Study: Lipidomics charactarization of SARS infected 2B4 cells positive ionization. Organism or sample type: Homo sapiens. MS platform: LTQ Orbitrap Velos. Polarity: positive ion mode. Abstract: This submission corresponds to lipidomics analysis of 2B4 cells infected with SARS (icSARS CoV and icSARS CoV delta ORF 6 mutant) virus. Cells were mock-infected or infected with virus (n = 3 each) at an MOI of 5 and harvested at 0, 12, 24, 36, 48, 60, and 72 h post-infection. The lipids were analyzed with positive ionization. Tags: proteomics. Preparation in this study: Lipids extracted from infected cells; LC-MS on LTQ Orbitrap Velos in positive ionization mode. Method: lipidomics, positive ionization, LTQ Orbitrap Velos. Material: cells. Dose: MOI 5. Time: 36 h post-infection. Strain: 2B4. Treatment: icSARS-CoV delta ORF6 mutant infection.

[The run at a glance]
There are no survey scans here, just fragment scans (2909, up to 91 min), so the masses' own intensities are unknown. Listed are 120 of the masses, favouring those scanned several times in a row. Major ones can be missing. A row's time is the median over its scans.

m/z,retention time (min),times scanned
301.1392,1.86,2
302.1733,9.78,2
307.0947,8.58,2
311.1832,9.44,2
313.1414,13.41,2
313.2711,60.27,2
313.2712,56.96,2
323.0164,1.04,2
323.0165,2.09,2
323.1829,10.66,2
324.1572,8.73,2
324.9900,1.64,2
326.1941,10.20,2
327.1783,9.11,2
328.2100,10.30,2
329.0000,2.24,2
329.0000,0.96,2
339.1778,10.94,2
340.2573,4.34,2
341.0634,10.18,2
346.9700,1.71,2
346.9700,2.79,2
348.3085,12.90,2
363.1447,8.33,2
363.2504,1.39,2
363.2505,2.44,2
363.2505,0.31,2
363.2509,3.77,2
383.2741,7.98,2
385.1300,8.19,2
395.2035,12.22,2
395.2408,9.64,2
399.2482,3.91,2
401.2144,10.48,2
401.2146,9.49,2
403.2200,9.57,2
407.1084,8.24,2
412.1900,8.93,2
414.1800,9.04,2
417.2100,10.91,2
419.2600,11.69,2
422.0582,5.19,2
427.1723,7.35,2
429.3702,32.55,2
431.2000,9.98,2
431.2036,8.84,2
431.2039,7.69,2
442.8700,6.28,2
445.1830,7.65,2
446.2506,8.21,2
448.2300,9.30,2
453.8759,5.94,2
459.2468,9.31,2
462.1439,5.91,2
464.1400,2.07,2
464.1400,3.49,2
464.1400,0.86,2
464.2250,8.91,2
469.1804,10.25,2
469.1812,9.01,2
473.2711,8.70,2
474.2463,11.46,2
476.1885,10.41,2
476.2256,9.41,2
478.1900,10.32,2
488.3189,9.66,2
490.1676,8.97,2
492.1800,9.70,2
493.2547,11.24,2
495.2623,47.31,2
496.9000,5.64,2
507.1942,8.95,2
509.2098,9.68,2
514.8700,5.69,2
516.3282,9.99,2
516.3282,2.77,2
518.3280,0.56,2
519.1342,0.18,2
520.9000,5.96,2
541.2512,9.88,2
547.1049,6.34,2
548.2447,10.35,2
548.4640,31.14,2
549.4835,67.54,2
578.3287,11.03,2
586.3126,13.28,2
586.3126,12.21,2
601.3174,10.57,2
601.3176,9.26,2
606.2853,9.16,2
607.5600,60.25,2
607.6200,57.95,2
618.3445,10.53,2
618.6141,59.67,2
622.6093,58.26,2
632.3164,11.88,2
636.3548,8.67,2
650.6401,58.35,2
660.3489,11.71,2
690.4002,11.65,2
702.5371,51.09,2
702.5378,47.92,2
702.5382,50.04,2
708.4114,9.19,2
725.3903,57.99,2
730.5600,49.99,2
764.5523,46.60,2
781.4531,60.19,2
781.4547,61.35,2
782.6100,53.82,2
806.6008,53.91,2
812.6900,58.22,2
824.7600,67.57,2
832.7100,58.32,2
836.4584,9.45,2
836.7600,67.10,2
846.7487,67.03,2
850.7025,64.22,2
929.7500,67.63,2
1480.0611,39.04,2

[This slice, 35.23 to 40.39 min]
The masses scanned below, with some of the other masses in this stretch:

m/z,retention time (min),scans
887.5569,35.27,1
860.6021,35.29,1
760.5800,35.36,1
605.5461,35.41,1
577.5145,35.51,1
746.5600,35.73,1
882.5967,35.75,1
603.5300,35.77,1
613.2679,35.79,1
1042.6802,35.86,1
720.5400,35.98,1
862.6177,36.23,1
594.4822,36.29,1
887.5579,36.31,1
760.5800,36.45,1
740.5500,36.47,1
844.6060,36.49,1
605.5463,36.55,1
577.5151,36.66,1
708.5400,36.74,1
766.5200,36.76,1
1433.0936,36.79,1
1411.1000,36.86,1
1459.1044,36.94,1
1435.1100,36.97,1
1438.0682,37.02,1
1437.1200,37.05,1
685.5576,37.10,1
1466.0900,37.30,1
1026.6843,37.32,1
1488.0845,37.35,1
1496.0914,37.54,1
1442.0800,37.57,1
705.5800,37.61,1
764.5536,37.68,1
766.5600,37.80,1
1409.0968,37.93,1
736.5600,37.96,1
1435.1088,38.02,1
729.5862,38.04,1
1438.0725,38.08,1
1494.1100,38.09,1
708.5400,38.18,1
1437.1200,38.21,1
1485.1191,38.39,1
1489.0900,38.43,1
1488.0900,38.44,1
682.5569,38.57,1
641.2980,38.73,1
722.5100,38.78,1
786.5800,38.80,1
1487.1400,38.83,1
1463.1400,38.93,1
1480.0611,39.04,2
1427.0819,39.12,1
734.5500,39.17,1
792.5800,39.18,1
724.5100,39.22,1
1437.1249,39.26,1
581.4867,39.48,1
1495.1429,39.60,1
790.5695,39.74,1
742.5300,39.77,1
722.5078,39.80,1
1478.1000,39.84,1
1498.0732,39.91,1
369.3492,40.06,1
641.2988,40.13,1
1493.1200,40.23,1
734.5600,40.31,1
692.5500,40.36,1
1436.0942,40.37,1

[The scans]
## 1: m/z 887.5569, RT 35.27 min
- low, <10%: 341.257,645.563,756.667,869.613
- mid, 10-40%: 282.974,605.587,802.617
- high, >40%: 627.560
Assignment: Likely formula C45H85O13P ([M+Na]+, ion C45H85NaO13P+). Likely class: Glycerophospholipids. A better scan would help confirm this.

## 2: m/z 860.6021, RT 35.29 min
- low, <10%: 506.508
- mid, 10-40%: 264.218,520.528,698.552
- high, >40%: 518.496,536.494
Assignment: Tentative composition C46H86NO13+.

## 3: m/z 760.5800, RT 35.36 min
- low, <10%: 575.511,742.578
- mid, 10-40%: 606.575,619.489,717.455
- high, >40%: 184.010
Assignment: Tentative composition C42H83NO8P+. A better scan would help confirm this.

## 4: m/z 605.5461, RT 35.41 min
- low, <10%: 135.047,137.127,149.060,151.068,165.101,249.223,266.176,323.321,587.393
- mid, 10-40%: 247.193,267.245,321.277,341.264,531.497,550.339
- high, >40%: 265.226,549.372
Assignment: Tentative composition C39H73O4+. A better scan would help confirm this.

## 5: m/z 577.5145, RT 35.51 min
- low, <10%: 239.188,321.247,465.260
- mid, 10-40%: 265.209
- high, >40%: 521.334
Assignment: Tentative composition C37H69O4+. A better scan would help confirm this. Much of the strong signal is not assigned to this ion.

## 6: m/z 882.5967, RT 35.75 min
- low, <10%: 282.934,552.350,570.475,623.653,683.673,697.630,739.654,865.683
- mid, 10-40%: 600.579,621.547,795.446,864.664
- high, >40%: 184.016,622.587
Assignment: A weak lead: PC 44:10, C52H84NO8P, [M+H]+.
Assigned peaks:
184.016 C7H7NO3P+
622.587 C43H76NO+
697.630 C50H81O+

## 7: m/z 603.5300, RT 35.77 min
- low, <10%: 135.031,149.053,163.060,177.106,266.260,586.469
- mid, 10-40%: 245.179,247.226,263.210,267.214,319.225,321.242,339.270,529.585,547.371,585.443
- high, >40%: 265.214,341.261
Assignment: The ion is C39H71O4+. A better scan would help confirm this.

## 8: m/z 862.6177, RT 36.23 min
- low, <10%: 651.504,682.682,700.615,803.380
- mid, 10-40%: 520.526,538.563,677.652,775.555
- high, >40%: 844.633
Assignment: Tentative composition C46H88NO13+. A better scan would help confirm this. Much of the strong signal is not assigned to this ion.

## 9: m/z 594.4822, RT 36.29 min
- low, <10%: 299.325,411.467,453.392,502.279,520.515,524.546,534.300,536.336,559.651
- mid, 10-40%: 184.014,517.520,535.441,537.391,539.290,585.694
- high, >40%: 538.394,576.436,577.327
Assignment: Tentative composition C32H69NO6P+. A better scan would help confirm this. Much of the strong signal is not assigned to this ion.

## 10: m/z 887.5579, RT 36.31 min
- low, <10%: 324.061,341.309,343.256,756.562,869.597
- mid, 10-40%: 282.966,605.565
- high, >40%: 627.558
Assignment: Likely formula C47H83O13P ([M+H]+, ion C47H84O13P+). A better scan would help confirm this.

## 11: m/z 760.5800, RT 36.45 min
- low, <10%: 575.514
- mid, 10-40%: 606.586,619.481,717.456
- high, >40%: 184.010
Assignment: Tentative composition C42H83NO8P+. A better scan would help confirm this.

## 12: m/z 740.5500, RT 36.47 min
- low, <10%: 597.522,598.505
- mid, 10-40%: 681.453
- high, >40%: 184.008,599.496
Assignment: Tentative composition C42H79NO7P+. Likely class: Glycerophospholipids. A better scan would help confirm this.
Assigned peaks:
597.522 C40H69O3+

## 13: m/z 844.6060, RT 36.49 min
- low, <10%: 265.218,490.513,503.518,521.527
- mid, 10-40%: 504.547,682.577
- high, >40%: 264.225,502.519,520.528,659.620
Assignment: The ion is C46H86NO12+. A better scan would help confirm this.

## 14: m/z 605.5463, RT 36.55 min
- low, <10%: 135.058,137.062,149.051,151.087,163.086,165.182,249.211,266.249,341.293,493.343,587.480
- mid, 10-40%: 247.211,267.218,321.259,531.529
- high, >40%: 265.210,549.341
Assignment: The ion is C39H73O4+. A better scan would help confirm this.

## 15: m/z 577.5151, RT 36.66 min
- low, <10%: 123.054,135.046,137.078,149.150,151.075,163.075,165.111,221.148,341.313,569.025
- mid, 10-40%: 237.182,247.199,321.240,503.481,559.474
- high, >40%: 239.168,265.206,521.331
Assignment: Tentative composition C37H69O4+. A better scan would help confirm this.

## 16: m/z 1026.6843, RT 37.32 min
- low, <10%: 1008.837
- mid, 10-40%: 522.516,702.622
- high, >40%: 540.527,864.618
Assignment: Likely formula C52H99NO18 ([M+H]+, ion C52H100NO18+). Much of the strong signal is not assigned to this ion.

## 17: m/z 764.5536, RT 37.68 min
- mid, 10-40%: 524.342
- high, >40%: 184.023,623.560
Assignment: Tentative composition C44H79NO7P+. A better scan would help confirm this.

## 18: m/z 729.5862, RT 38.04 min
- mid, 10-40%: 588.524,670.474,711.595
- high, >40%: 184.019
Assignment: Tentative composition C41H82N2O6P+. A better scan would help confirm this.

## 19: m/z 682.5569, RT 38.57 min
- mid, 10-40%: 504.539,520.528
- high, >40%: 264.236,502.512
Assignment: Likely inorganic or metal-containing ion.

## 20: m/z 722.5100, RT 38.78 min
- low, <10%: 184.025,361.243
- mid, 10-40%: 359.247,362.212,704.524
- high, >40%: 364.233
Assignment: Tentative composition C41H73NO7P+. A better scan would help confirm this.

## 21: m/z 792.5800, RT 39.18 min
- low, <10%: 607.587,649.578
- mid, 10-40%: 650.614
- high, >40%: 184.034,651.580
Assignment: Tentative composition C46H83NO7P+. A better scan would help confirm this.
Assigned peaks:
184.034 C4H11NO5P+
650.614 C45H80NO+
651.580 C41H80O3P+

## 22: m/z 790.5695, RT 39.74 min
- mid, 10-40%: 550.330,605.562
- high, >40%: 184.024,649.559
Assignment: Tentative composition C46H81NO7P+.

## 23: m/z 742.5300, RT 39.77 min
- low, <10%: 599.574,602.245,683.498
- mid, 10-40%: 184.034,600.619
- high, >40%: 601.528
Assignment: Tentative composition C39H78NNaO8P+. A better scan would help confirm this.
Assigned peaks:
601.528 C36H74O4P+

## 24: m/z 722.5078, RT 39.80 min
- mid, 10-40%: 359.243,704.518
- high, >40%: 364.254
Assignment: Tentative composition C41H73NO7P+. A better scan would help confirm this.

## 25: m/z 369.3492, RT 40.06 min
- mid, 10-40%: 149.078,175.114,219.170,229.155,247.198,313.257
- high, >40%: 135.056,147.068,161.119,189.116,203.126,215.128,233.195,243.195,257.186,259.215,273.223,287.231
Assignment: The ion is C27H45+. A better scan would help confirm this. Much of the strong signal is not assigned to this ion.

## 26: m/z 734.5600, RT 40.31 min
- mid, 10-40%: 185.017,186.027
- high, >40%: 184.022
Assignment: Formula candidates: C40H81NO8P+ 0.08.

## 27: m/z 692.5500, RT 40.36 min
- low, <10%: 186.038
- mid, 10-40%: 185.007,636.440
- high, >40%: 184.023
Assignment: Tentative composition C38H79NO7P+. A better scan would help confirm this.

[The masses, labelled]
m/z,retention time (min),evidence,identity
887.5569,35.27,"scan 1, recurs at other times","probably C45H85O13P [M+Na]+ (perhaps background, or a peak's tail)"
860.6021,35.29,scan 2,tentatively C46H86NO13+
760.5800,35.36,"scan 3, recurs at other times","tentatively C42H83NO8P+ (perhaps background, or a peak's tail)"
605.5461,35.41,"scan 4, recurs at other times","tentatively C39H73O4+ (perhaps background, or a peak's tail)"
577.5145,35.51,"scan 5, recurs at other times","tentatively C37H69O4+ (the spectrum may be mixed) (perhaps background, or a peak's tail)"
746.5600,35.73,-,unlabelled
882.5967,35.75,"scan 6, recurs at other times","tentatively PC 44:10, C52H84NO8P [M+H]+ (perhaps background, or a peak's tail)"
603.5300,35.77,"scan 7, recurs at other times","probably C39H71O4+ (perhaps background, or a peak's tail)"
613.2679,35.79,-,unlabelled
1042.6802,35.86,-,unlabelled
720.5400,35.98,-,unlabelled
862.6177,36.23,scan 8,tentatively C46H88NO13+ (the spectrum may be mixed)
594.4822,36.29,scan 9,tentatively C32H69NO6P+ (the spectrum may be mixed)
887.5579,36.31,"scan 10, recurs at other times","probably C47H83O13P [M+H]+ (perhaps background, or a peak's tail)"
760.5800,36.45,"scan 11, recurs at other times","tentatively C42H83NO8P+ (perhaps background, or a peak's tail)"
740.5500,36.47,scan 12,tentatively C42H79NO7P+
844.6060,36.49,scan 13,probably C46H86NO12+
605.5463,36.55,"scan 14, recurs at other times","probably C39H73O4+ (perhaps background, or a peak's tail)"
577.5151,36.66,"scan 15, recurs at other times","tentatively C37H69O4+ (perhaps background, or a peak's tail)"
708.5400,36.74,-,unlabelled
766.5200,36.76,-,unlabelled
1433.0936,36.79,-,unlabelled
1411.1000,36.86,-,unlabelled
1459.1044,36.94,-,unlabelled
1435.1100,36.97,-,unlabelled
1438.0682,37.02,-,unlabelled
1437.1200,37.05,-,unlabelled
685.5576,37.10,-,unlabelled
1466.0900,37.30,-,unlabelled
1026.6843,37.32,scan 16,probably C52H99NO18 [M+H]+ (the spectrum may be mixed)
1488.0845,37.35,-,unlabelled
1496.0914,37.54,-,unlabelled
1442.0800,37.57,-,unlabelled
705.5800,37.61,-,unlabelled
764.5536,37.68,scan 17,tentatively C44H79NO7P+
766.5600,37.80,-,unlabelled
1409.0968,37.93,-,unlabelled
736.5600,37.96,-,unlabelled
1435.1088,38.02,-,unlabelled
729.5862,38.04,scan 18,tentatively C41H82N2O6P+
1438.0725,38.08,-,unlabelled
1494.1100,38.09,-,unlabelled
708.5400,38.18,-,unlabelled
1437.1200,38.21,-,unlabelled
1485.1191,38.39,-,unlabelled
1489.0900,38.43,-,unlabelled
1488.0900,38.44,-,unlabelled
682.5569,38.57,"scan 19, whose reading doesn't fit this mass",unlabelled
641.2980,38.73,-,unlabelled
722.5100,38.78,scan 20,tentatively C41H73NO7P+
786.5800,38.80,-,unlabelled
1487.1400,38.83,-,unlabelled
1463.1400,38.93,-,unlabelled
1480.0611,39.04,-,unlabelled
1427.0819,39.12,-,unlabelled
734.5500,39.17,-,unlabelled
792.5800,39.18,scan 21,tentatively C46H83NO7P+
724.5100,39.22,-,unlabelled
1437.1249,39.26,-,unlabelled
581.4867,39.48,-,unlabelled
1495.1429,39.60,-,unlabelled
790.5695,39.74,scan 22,tentatively C46H81NO7P+
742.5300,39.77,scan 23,tentatively C39H78NNaO8P+
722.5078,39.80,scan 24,tentatively C41H73NO7P+
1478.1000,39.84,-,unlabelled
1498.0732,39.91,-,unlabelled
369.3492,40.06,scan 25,probably C27H45+ (the spectrum may be mixed)
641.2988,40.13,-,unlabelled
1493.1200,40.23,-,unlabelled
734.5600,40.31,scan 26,unlabelled
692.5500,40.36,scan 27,tentatively C38H79NO7P+
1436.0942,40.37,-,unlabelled